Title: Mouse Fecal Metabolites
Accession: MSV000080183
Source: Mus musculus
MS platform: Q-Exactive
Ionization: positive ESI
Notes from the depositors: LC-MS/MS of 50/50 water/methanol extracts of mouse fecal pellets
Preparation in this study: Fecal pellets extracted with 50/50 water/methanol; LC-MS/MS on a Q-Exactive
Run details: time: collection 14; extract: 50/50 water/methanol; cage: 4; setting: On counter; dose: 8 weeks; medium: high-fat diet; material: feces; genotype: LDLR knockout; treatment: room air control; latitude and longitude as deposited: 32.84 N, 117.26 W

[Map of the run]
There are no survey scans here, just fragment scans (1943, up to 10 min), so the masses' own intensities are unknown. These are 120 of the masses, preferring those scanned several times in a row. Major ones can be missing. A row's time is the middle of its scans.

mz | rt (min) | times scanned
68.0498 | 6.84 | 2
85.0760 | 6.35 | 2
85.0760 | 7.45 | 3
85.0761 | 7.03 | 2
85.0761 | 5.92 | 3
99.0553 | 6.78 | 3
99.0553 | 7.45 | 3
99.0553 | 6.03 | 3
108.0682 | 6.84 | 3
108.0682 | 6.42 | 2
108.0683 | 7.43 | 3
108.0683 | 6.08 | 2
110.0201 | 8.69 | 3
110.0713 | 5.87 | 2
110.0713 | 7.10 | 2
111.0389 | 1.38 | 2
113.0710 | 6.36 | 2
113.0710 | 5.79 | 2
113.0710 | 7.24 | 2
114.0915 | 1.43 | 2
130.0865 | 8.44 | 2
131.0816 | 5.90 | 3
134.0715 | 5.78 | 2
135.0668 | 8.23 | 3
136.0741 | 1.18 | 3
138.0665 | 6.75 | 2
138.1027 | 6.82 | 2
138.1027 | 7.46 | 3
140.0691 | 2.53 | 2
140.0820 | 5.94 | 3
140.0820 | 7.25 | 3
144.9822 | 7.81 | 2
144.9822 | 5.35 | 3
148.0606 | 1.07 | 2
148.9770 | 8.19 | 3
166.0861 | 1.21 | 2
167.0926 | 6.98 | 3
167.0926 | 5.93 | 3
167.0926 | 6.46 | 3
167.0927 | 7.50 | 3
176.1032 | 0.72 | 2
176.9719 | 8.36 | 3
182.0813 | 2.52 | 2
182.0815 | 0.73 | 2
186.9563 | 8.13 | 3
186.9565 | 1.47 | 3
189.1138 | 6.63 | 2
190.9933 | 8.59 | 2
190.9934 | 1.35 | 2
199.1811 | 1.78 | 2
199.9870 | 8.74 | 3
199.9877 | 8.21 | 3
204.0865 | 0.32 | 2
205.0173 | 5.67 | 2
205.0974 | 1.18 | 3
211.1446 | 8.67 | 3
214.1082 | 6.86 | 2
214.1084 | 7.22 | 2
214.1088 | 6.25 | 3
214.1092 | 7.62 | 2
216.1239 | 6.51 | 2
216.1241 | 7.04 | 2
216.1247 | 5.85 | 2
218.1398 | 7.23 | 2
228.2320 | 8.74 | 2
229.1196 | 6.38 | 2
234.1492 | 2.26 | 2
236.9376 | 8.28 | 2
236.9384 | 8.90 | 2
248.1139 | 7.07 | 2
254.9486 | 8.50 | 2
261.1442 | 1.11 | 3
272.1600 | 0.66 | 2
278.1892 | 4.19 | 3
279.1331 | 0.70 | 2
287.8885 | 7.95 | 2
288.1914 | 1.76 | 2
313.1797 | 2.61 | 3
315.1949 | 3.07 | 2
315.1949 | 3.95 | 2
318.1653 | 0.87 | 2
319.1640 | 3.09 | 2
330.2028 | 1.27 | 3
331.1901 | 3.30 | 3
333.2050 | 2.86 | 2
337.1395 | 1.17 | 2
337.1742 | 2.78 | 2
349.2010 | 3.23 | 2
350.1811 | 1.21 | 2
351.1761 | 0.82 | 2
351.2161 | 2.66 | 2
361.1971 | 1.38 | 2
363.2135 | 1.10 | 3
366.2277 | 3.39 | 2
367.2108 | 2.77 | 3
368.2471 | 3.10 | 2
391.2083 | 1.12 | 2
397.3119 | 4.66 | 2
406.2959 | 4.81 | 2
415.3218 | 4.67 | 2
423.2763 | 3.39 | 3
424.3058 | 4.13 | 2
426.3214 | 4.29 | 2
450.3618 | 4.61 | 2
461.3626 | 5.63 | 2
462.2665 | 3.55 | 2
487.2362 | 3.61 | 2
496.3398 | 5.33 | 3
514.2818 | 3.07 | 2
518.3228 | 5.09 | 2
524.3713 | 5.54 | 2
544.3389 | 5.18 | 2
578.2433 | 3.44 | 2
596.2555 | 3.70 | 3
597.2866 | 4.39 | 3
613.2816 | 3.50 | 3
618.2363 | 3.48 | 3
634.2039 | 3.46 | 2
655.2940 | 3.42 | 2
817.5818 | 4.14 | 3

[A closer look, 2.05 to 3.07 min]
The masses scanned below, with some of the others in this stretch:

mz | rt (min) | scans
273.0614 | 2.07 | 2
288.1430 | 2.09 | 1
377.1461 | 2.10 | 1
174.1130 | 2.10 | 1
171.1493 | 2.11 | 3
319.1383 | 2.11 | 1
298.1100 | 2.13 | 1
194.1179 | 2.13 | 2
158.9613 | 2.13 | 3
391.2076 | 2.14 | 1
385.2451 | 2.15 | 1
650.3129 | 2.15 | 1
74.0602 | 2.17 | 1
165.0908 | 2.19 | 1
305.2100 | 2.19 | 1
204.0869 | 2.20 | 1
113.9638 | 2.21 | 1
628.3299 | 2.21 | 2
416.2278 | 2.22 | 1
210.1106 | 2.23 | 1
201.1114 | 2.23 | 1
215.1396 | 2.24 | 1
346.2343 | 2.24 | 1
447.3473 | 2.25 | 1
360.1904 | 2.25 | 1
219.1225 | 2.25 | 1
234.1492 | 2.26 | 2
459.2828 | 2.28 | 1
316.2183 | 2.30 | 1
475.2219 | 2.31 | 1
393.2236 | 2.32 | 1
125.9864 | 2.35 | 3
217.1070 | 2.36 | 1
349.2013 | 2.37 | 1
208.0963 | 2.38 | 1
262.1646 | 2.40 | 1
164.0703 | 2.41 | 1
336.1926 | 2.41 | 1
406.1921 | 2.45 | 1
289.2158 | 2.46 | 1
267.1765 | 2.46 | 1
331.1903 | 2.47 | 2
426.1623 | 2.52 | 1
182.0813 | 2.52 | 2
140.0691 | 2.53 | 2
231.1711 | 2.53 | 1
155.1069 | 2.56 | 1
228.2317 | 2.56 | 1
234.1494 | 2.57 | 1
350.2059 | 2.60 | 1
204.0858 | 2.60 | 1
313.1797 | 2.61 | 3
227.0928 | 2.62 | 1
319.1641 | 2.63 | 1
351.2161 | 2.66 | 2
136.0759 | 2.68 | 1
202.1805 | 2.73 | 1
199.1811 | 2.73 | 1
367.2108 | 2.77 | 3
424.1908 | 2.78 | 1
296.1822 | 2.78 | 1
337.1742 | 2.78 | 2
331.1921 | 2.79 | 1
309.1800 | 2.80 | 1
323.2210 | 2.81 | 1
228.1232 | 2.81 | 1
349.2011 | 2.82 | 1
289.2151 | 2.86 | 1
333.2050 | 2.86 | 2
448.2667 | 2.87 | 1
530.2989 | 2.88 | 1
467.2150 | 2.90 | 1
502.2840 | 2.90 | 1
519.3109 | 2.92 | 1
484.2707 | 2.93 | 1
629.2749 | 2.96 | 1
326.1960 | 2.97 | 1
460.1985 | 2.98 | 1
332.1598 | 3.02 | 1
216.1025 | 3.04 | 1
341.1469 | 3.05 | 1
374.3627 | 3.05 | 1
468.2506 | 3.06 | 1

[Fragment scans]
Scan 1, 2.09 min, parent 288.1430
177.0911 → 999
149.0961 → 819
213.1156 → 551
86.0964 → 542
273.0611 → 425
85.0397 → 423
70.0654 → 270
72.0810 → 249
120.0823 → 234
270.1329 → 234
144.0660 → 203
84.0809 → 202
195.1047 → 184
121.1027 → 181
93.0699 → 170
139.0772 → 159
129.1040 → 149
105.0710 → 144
Tentative composition C13H22NO6+.
Annotated peaks: 270.1329 C13H20NO5+ (loss of H2O); 177.0911 C11H13O2+; 149.0961 C10H13O+; 144.0660 C6H10NO3+; 105.0710 C8H9+; 93.0699 C7H9+; 86.0964 C5H12N+; 84.0809 C5H10N+; 72.0810 C4H10N+; 70.0654 C4H8N+

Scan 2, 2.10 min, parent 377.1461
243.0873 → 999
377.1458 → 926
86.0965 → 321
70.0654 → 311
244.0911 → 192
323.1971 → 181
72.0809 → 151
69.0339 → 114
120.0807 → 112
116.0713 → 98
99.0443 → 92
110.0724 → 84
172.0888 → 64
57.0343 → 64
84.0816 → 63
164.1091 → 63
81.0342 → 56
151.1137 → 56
Likely Riboflavin, Cc1cc2nc3c(=O)[nH]c(=O)nc-3n(CC(O)C(O)C(O)CO)c2cc1C (C17H20N4O6, [M+H]+).
Chance of each structure for C17H20N4O6 [M+H]+: Riboflavin, Cc1cc2nc3c(=O)[nH]c(=O)nc-3n(CC(O)C(O)C(O)CO)c2cc1C (82%); Cc1cc2nc3[nH]c(=O)n(CC(O)C(O)C(O)CO)c(=O)c3nc2cc1C (4%); none of these (14%)
Annotated peaks: 377.1458 C17H21N4O6+ precursor; 120.0807 C8H10N+; 116.0713 C5H10NO2+; 99.0443 C5H7O2+; 86.0965 C5H12N+; 84.0816 C5H10N+; 81.0342 C5H5O+; 72.0809 C4H10N+; 70.0654 C4H8N+; 69.0339 C4H5O+; 57.0343 C3H5O+

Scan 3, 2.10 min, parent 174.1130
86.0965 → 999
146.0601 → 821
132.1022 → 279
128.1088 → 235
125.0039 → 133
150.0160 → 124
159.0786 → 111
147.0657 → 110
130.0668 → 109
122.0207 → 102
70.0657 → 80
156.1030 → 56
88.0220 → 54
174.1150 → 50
C8H16NO3+; most likely C8H15NO3 as [M+H]+. No structure assigned.

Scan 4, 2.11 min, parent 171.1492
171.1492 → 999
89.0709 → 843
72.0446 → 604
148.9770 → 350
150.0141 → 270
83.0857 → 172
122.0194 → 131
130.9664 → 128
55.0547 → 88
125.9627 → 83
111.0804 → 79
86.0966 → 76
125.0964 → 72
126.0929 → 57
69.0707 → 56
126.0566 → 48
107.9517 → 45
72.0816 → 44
Tentatively 3-Cyclohexyl-1,1-dimethylurea, CN(C)C(=O)NC1CCCCC1 (C9H18N2O, [M+H]+).
Chance of each structure for C9H18N2O [M+H]+: 3-Cyclohexyl-1,1-dimethylurea, CN(C)C(=O)NC1CCCCC1 (61%); none of these (39%)
Annotated peaks: 171.1492 C9H19N2O+ precursor; 125.0964 C8H13O+ (loss of CH6N2); 111.0804 C7H11O+ (loss of C2H8N2); 89.0709 C3H9N2O+ (loss of C6H10); 86.0966 C5H12N+ (loss of C4H7NO); 83.0857 C6H11+ (loss of C3H8N2O); 72.0816 C4H10N+ (loss of C5H9NO); 72.0446 C3H6NO+ (loss of C6H13N); 69.0707 C5H9+; 55.0547 C4H7+

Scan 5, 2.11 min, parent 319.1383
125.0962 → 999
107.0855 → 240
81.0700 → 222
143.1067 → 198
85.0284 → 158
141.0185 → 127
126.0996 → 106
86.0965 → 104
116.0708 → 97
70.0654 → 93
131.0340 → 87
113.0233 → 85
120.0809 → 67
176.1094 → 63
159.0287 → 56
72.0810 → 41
Losses from the precursor: C6H8O6 to 143.1067. Low-mass fragments fit 120.0809 C8H10N+, 116.0708 C5H10NO2+, 113.0233 C5H5O3+, 107.0855 C8H11+, 86.0965 C5H12N+, 85.0284 C4H5O2+, 81.0700 C6H9+, 70.0654 C4H8N+. No confident formula. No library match.

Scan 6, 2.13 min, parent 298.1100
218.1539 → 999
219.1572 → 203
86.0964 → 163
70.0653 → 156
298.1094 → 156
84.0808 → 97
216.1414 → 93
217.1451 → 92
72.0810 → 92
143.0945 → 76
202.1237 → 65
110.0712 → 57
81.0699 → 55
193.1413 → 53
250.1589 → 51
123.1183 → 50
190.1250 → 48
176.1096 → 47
Losses from the precursor: SO3 to 218.1539. Low-mass fragments fit 86.0964 C5H12N+, 84.0808 C5H10N+, 81.0699 C6H9+, 72.0810 C4H10N+, 70.0653 C4H8N+. Possible markers: 86.0964 (leucine or isoleucine immonium), 70.0653 (proline immonium). Ranked ion formulas (unconfirmed): C14H20NO4S+ 0.49. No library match.

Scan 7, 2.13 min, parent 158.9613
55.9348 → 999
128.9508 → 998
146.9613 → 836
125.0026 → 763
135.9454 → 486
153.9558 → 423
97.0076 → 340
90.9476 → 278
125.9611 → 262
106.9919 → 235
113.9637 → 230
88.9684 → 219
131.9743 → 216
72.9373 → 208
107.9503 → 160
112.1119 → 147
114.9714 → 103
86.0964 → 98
Reads as salt cluster ion.

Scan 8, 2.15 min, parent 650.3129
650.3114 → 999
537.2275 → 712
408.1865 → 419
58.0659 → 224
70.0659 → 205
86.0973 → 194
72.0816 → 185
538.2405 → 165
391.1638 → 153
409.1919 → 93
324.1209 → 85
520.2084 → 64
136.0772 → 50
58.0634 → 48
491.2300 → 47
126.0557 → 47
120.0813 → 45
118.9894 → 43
C27H45N7NaO10+; most likely C27H45N7O10 as [M+Na]+. No structure assigned. Class: Carboxylic acids and derivatives. This ion alone may not settle the call.
Annotated peaks: 650.3114 C27H45N7NaO10+ precursor; 391.1638 C18H23N4O6+; 126.0557 C6H8NO2+; 120.0813 C8H10N+; 86.0973 C5H12N+; 72.0816 C4H10N+; 70.0659 C4H8N+; 58.0659 C3H8N+

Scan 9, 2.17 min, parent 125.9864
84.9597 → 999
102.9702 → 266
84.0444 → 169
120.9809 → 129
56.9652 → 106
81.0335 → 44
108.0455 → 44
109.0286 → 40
Likely calcium adduct ion: CaC3H4NO2+.

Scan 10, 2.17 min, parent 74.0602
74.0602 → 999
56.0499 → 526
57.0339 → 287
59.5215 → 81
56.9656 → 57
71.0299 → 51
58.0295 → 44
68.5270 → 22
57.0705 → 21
C3H8NO+; most likely C3H7NO as [M+H]+. No structure assigned.
Chance of each structure for C3H7NO [M+H]+: Aminoacetone, CC(=O)CN (26%); Propanamide, CCC(N)=O (4%); 3-Aminopropanal, NCCC=O (3%); none of these (67%)
Annotated peaks: 74.0602 C3H8NO+ precursor; 58.0295 C2H4NO+ (loss of CH4); 57.0339 C3H5O+ (loss of NH3); 56.0499 C3H6N+ (loss of H2O)

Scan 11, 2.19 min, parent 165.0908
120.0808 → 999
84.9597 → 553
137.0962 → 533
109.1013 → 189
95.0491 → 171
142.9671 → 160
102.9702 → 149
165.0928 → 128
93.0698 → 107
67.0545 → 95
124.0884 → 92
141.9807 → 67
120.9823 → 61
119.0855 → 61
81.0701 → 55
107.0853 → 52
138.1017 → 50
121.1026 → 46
Losses from the precursor: CO to 137.0962. Low-mass fragments fit 120.0808 C8H10N+, 119.0855 C9H11+, 109.1013 C8H13+, 107.0853 C8H11+, 93.0698 C7H9+, 81.0701 C6H9+, 67.0545 C5H7+. Possible markers: 120.0808 (phenylalanine immonium). No confident formula. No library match.

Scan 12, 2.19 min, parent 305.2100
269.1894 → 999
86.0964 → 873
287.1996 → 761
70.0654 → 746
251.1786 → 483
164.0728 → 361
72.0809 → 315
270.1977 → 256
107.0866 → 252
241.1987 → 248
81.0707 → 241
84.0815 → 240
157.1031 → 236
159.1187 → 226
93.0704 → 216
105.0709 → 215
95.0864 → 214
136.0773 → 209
Losses from the precursor: H2O to 287.1996, 2 H2O to 269.1894, 3 H2O to 251.1786. Low-mass fragments fit 107.0866 C8H11+, 105.0709 C8H9+, 95.0864 C7H11+, 93.0704 C7H9+, 86.0964 C5H12N+, 84.0815 C5H10N+, 81.0707 C6H9+, 72.0809 C4H10N+, 70.0654 C4H8N+. Possible markers: 86.0964 (leucine or isoleucine immonium), 84.0815 (lysine or pipecolate immonium), 70.0654 (proline immonium). No confident formula. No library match.

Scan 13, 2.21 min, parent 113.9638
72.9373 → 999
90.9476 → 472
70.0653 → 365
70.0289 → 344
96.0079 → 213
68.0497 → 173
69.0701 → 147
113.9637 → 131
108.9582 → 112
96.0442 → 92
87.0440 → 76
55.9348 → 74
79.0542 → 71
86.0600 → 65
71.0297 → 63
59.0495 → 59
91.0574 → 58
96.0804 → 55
Likely iron adduct ion: FeC2H4NO+.

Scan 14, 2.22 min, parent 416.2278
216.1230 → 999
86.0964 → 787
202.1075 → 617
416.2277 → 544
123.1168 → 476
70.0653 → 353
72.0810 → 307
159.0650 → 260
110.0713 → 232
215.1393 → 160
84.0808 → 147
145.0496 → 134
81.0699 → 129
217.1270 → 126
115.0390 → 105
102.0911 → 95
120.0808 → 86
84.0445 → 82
Tentative composition C21H30N5O4+. A better scan would help confirm this.
Annotated peaks: 416.2277 C21H30N5O4+ precursor; 215.1393 C10H19N2O3+; 159.0650 C7H11O4+; 145.0496 C6H9O4+; 123.1168 C9H15+; 120.0808 C8H10N+; 115.0390 C5H7O3+; 110.0713 C5H8N3+; 102.0911 C5H12NO+; 86.0964 C5H12N+; 84.0808 C5H10N+; 84.0445 C4H6NO+; 81.0699 C6H9+; 72.0810 C4H10N+; 70.0653 C4H8N+

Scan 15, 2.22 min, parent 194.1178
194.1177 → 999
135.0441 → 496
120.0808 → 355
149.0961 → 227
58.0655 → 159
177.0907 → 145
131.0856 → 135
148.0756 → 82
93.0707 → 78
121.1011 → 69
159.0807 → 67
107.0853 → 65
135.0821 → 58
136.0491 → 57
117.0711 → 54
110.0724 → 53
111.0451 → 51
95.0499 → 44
C11H16NO2+; most likely C11H15NO2 as [M+H]+. No structure assigned.
Annotated peaks: 194.1177 C11H16NO2+ precursor; 177.0907 C11H13O2+ (loss of NH3); 159.0807 C11H11O+ (loss of H2O + NH3); 149.0961 C10H13O+ (loss of CH3NO); 148.0756 C9H10NO+ (loss of C2H6O); 135.0441 C8H7O2+ (loss of C3H9N); 131.0856 C10H11+ (loss of CH5NO2); 121.1011 C9H13+ (loss of C2H3NO2); 120.0808 C8H10N+ (loss of C3H6O2); 117.0711 C9H9+ (loss of C2H7NO2); 111.0451 C6H7O2+ (loss of C5H9N); 107.0853 C8H11+ (loss of C3H5NO2); 95.0499 C6H7O+ (loss of C5H9NO); 93.0707 C7H9+; 58.0655 C3H8N+

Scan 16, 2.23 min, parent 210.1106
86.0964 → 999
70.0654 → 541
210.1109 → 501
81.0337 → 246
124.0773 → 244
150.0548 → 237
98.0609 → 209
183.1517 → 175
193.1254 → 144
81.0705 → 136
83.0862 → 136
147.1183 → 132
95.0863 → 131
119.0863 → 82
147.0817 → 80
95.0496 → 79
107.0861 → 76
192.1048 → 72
C11H16NO3+; most likely C11H15NO3 as [M+H]+. No structure assigned.
Annotated peaks: 210.1109 C11H16NO3+ precursor; 150.0548 C8H8NO2+ (loss of C3H8O); 119.0863 C9H11+ (loss of C2H5NO3); 107.0861 C8H11+; 98.0609 C5H8NO+; 95.0863 C7H11+; 95.0496 C6H7O+; 86.0964 C5H12N+; 83.0862 C6H11+; 81.0705 C6H9+; 81.0337 C5H5O+; 70.0654 C4H8N+

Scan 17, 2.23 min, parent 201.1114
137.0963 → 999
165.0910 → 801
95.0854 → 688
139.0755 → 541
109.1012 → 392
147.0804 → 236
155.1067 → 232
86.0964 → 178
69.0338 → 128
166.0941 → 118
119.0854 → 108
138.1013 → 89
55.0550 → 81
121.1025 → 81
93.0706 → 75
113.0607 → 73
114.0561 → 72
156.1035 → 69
Losses from the precursor: 2 H2O to 165.0910, CH2O2 to 155.1067, 3 H2O to 147.0804, CH2O2 + H2O to 137.0963. Low-mass fragments fit 113.0607 C6H9O2+, 109.1012 C8H13+, 95.0854 C7H11+, 93.0706 C7H9+, 55.0550 C4H7+. No confident formula. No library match.

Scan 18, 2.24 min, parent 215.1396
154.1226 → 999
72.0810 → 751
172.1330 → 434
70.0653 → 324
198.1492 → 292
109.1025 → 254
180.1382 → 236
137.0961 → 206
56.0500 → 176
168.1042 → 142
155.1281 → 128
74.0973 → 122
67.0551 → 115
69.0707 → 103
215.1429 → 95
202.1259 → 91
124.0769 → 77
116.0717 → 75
[M+H]+ of C10H18N2O3; probably Dethiobiotin, CC1NC(=O)NC1CCCCCC(=O)O or a near isomer. A better scan would help confirm this.
Chance of each structure for C10H18N2O3 [M+H]+: Dethiobiotin, CC1NC(=O)NC1CCCCCC(=O)O (43%); none of these (57%)
Annotated peaks: 172.1330 C9H18NO2+ (loss of HNCO); 154.1226 C9H16NO+ (loss of CH3NO2); 137.0961 C9H13O+ (loss of CH6N2O2); 124.0769 C7H10NO+ (loss of C3H9NO2); 116.0717 C5H10NO2+ (loss of C5H9NO); 74.0973 C4H12N+; 72.0810 C4H10N+; 70.0653 C4H8N+; 69.0707 C5H9+; 67.0551 C5H7+; 56.0500 C3H6N+

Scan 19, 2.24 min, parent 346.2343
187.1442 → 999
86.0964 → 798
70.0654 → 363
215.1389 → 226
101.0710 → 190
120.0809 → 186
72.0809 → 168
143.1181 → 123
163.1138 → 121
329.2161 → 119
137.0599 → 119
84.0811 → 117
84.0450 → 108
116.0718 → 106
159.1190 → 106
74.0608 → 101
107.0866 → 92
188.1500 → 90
C16H32N3O5+; most likely C16H31N3O5 as [M+H]+. No structure assigned.
Chance of each structure for C16H31N3O5 [M+H]+: Thr-Ile-Ile, CCC(C)C(NC(=O)C(NC(=O)C(N)C(C)O)C(C)CC)C(=O)O (18%); Thr-Leu-Ile, CCC(C)C(NC(=O)C(CC(C)C)NC(=O)C(N)C(C)O)C(=O)O (5%); Thr-Ile-Leu, CCC(C)C(NC(=O)C(N)C(C)O)C(=O)NC(CC(C)C)C(=O)O (4%); none of these (73%)
Annotated peaks: 215.1389 C10H19N2O3+; 187.1442 C9H19N2O2+; 143.1181 C7H15N2O+; 137.0599 C8H9O2+; 120.0809 C8H10N+; 116.0718 C5H10NO2+; 107.0866 C8H11+; 101.0710 C4H9N2O+; 86.0964 C5H12N+; 84.0811 C5H10N+; 84.0450 C4H6NO+; 74.0608 C3H8NO+; 72.0809 C4H10N+; 70.0654 C4H8N+

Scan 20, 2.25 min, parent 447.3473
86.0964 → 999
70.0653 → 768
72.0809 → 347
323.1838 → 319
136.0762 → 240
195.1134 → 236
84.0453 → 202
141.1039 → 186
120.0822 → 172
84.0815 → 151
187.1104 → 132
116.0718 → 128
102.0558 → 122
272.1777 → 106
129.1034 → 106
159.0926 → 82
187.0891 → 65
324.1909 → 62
Low-mass fragments fit 129.1034 C6H13N2O+, 116.0718 C5H10NO2+, 102.0558 C4H8NO2+, 86.0964 C5H12N+, 84.0815 C5H10N+, 84.0453 C4H6NO+, 72.0809 C4H10N+, 70.0653 C4H8N+. Possible markers: 86.0964 (leucine or isoleucine immonium), 84.0815 (lysine or pipecolate immonium), 84.0453 (glutamate or glutamine fragment). No confident formula. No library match.

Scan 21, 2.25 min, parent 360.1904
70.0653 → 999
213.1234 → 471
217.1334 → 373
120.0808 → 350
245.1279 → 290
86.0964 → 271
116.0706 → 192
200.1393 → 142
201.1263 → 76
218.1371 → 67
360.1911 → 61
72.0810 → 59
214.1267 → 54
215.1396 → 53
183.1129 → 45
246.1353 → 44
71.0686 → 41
[M+H]+ of C19H25N3O4; probably Phe-Pro-Pro, NC(Cc1ccccc1)C(=O)N1CCCC1C(=O)N1CCCC1C(=O)O or a near isomer.
Annotated peaks: 360.1911 C19H26N3O4+ precursor; 245.1279 C14H17N2O2+; 217.1334 C13H17N2O+; 215.1396 C10H19N2O3+; 213.1234 C10H17N2O3+; 200.1393 C9H18N3O2+; 183.1129 C9H15N2O2+; 120.0808 C8H10N+; 116.0706 C5H10NO2+; 86.0964 C5H12N+; 72.0810 C4H10N+; 70.0653 C4H8N+

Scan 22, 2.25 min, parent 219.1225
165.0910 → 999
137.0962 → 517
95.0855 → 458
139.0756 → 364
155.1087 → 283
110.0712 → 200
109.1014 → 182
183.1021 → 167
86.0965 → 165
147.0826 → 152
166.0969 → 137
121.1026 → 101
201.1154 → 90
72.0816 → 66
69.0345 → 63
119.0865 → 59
Losses from the precursor: 2 H2O to 183.1021, 3 H2O to 165.0910. Low-mass fragments fit 119.0865 C9H11+, 109.1014 C8H13+, 95.0855 C7H11+, 86.0965 C5H12N+, 72.0816 C4H10N+, 69.0345 C4H5O+. Possible markers: 86.0965 (leucine or isoleucine immonium). No confident formula. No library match.

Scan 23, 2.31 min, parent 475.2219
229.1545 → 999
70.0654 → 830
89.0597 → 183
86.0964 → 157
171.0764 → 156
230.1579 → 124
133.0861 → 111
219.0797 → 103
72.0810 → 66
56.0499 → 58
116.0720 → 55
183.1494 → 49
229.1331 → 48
Composition C20H35N4O7S+; not identified further.
Annotated peaks: 229.1545 C11H21N2O3+; 229.1331 C14H17N2O+; 183.1494 C10H19N2O+; 171.0764 C7H11N2O3+; 133.0861 C6H13O3+; 89.0597 C4H9O2+; 86.0964 C5H12N+; 72.0810 C4H10N+; 70.0654 C4H8N+; 56.0499 C3H6N+

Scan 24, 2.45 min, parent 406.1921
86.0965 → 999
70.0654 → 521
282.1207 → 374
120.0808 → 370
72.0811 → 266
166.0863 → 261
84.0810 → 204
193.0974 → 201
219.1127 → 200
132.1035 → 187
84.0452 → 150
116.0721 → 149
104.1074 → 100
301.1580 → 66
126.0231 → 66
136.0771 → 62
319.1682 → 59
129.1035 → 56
Low-mass fragments fit 129.1035 C6H13N2O+, 120.0808 C8H10N+, 104.1074 C5H14NO+, 86.0965 C5H12N+, 84.0810 C5H10N+, 84.0452 C4H6NO+, 72.0811 C4H10N+, 70.0654 C4H8N+. Possible markers: 120.0808 (phenylalanine immonium), 86.0965 (leucine or isoleucine immonium), 84.0810 (lysine or pipecolate immonium). No confident formula. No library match.

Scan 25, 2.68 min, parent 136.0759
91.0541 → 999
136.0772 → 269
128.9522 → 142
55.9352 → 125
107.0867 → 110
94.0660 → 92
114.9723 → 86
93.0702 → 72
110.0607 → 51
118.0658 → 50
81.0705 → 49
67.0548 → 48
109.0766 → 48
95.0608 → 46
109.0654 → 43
Composition C8H10NO+; not identified further. May be an in-source fragment.
Annotated peaks: 136.0772 C8H10NO+ precursor; 118.0658 C8H8N+ (loss of H2O); 110.0607 C6H8NO+ (loss of C2H2); 109.0654 C7H9O+ (loss of HCN); 94.0660 C6H8N+ (loss of C2H2O); 93.0702 C7H9+ (loss of HNCO); 91.0541 C7H7+ (loss of CH3NO); 81.0705 C6H9+ (loss of C2HNO); 67.0548 C5H7+ (loss of C3H3NO)

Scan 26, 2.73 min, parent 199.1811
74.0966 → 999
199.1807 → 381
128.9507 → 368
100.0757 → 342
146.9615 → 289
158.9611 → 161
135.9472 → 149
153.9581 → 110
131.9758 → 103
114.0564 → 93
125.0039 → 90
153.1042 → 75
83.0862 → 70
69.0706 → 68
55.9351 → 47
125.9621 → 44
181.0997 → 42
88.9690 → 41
C11H23N2O+; most likely C11H22N2O as [M+H]+. No structure assigned. Class: Organic carbonic acids and derivatives.
Chance of each structure for C11H22N2O [M+H]+: 3-cyclohexyl-1,1-diethylurea, CCN(CC)C(=O)NC1CCCCC1 (15%); none of these (85%)
Annotated peaks: 199.1807 C11H23N2O+ precursor; 100.0757 C5H10NO+ (loss of C6H13N); 83.0862 C6H11+; 74.0966 C4H12N+; 69.0706 C5H9+

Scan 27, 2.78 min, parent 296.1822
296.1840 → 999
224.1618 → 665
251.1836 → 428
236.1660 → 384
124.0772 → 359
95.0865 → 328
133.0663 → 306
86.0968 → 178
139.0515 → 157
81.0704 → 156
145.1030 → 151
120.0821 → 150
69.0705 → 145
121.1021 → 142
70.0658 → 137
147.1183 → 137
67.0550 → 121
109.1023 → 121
C14H27NNaO4+; most likely C14H27NO4 as [M+Na]+. No structure assigned. This ion alone may not settle the call.
Annotated peaks: 296.1840 C14H27NNaO4+ precursor; 236.1660 C14H22NO2+; 224.1618 C11H23NNaO2+ (loss of C3H4O2); 121.1021 C9H13+; 109.1023 C8H13+; 95.0865 C7H11+; 86.0968 C5H12N+; 81.0704 C6H9+; 70.0658 C4H8N+; 69.0705 C5H9+; 67.0550 C5H7+

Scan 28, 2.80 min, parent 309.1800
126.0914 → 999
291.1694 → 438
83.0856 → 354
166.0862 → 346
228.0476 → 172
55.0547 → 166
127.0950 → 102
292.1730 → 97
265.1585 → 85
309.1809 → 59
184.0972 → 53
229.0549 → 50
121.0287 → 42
C16H25N2O4+ fits the precursor's mass; [M+H]+ of C16H24N2O4. Structure not assigned.
Annotated peaks: 309.1809 C16H25N2O4+ precursor; 291.1694 C16H23N2O3+ (loss of H2O); 184.0972 C9H14NO3+; 166.0862 C9H12NO2+; 126.0914 C7H12NO+; 121.0287 C7H5O2+; 83.0856 C6H11+; 55.0547 C4H7+

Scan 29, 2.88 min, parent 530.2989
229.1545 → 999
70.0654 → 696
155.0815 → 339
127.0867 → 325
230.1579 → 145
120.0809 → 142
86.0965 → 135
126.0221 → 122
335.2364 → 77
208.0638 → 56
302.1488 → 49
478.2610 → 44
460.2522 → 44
C27H40N5O6+; most likely C27H39N5O6 as [M+H]+. No structure assigned.
Chance of each structure for C27H39N5O6 [M+H]+: CCC(C)C(NC(=O)C1CCCN1C(=O)C(Cc1ccccc1)NC(=O)C1CCCN1C(=O)CN)C(=O)O (49%); CC(C)CC(NC(=O)C1CCCN1C(=O)C(Cc1ccccc1)NC(=O)C1CCCN1C(=O)CN)C(=O)O (21%); none of these (30%)
Annotated peaks: 460.2522 C23H34N5O5+ (loss of C4H6O); 335.2364 C24H31O+; 302.1488 C16H20N3O3+; 229.1545 C11H21N2O3+; 155.0815 C7H11N2O2+; 127.0867 C6H11N2O+; 120.0809 C8H10N+; 86.0965 C5H12N+; 70.0654 C4H8N+

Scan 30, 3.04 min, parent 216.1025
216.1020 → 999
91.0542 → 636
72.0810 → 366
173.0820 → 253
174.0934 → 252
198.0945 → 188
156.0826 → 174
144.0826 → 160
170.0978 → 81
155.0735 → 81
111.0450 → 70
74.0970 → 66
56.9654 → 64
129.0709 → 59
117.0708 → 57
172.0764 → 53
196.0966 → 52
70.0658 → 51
Composition C13H14NO2+; not identified further.

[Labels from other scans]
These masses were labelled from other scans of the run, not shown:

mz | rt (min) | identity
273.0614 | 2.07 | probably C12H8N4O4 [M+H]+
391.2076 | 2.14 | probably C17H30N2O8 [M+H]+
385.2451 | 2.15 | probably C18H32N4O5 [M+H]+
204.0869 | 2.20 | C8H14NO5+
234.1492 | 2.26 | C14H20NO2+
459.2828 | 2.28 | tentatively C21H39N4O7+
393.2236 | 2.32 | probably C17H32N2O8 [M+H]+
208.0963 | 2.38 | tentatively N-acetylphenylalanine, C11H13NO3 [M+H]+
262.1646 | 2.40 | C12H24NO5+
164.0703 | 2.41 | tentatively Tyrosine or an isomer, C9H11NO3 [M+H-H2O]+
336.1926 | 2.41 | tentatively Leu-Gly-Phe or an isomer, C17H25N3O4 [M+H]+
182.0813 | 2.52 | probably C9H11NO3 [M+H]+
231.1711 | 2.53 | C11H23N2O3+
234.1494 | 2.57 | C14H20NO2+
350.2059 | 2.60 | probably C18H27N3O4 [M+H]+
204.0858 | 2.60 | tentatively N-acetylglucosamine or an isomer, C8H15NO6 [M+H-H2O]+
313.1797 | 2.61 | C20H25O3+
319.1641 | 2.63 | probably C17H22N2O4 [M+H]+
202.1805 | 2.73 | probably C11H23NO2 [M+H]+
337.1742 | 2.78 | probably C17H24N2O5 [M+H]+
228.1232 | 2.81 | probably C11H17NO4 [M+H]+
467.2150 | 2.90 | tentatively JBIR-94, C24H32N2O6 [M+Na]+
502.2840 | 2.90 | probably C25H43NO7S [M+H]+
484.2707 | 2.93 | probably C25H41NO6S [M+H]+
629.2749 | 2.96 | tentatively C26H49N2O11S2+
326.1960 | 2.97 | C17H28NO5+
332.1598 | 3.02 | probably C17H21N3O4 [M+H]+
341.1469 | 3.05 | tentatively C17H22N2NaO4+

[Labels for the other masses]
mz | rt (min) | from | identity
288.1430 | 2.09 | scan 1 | tentatively C13H22NO6+
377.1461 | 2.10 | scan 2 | likely Riboflavin, C17H20N4O6 [M+H]+
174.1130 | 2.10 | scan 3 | probably C8H15NO3 [M+H]+
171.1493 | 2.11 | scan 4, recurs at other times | tentatively 3-Cyclohexyl-1,1-dimethylurea, C9H18N2O [M+H]+ (perhaps background, or a peak's tail)
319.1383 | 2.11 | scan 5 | no label
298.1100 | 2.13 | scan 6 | no label
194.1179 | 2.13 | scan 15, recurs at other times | probably C11H15NO2 [M+H]+ (perhaps background, or a peak's tail)
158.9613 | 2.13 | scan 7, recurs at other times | probably a salt cluster ion (perhaps background, or a peak's tail)
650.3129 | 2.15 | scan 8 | probably C27H45N7O10 [M+Na]+
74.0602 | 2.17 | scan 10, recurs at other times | probably C3H7NO [M+H]+ (perhaps background, or a peak's tail)
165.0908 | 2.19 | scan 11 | no label
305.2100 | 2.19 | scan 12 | no label
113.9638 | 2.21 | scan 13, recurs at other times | probably an iron adduct ion (perhaps background, or a peak's tail)
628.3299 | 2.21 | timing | probably [M+H]+ of the molecule that gives 650.3129 (C27H45N7O10)
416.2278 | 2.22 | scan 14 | tentatively C21H30N5O4+
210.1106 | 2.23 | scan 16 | probably C11H15NO3 [M+H]+
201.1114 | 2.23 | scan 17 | no label
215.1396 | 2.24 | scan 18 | likely Dethiobiotin or an isomer, C10H18N2O3 [M+H]+
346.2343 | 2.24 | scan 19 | probably C16H31N3O5 [M+H]+
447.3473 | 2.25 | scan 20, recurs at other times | no label (perhaps background, or a peak's tail)
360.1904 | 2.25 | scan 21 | likely Phe-Pro-Pro or an isomer, C19H25N3O4 [M+H]+
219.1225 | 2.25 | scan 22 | no label
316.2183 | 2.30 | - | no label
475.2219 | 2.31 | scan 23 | C20H35N4O7S+
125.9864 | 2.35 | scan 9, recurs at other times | probably a calcium adduct ion (perhaps background, or a peak's tail)
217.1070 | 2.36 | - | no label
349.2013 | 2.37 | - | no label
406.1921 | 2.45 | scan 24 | no label
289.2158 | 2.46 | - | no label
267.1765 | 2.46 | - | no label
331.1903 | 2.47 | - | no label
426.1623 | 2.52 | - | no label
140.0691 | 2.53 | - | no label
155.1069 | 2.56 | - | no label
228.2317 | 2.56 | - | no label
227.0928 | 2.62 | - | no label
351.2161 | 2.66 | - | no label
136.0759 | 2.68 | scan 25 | C8H10NO+
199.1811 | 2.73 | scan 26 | probably C11H22N2O [M+H]+
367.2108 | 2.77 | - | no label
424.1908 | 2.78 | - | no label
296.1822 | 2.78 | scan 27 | probably C14H27NO4 [M+Na]+
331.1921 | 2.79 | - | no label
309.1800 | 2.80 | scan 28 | probably C16H24N2O4 [M+H]+
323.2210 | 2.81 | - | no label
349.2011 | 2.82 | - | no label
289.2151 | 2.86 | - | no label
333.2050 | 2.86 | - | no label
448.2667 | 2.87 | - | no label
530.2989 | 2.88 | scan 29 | probably C27H39N5O6 [M+H]+
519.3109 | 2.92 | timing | probably [M+NH4]+ of the molecule that gives 502.2840 (C25H43NO7S)
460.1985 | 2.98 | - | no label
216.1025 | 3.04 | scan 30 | probably C13H14NO2+
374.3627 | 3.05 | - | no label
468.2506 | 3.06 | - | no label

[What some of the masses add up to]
- At 2.15 min, 2 masses probably come from one molecule, C27H45N7O10: 650.3129 [M+Na]+ and 628.3299 [M+H]+.
- At 2.90 min, 2 masses probably come from one molecule, C25H43NO7S: 502.2840 [M+H]+ and 519.3109 [M+NH4]+.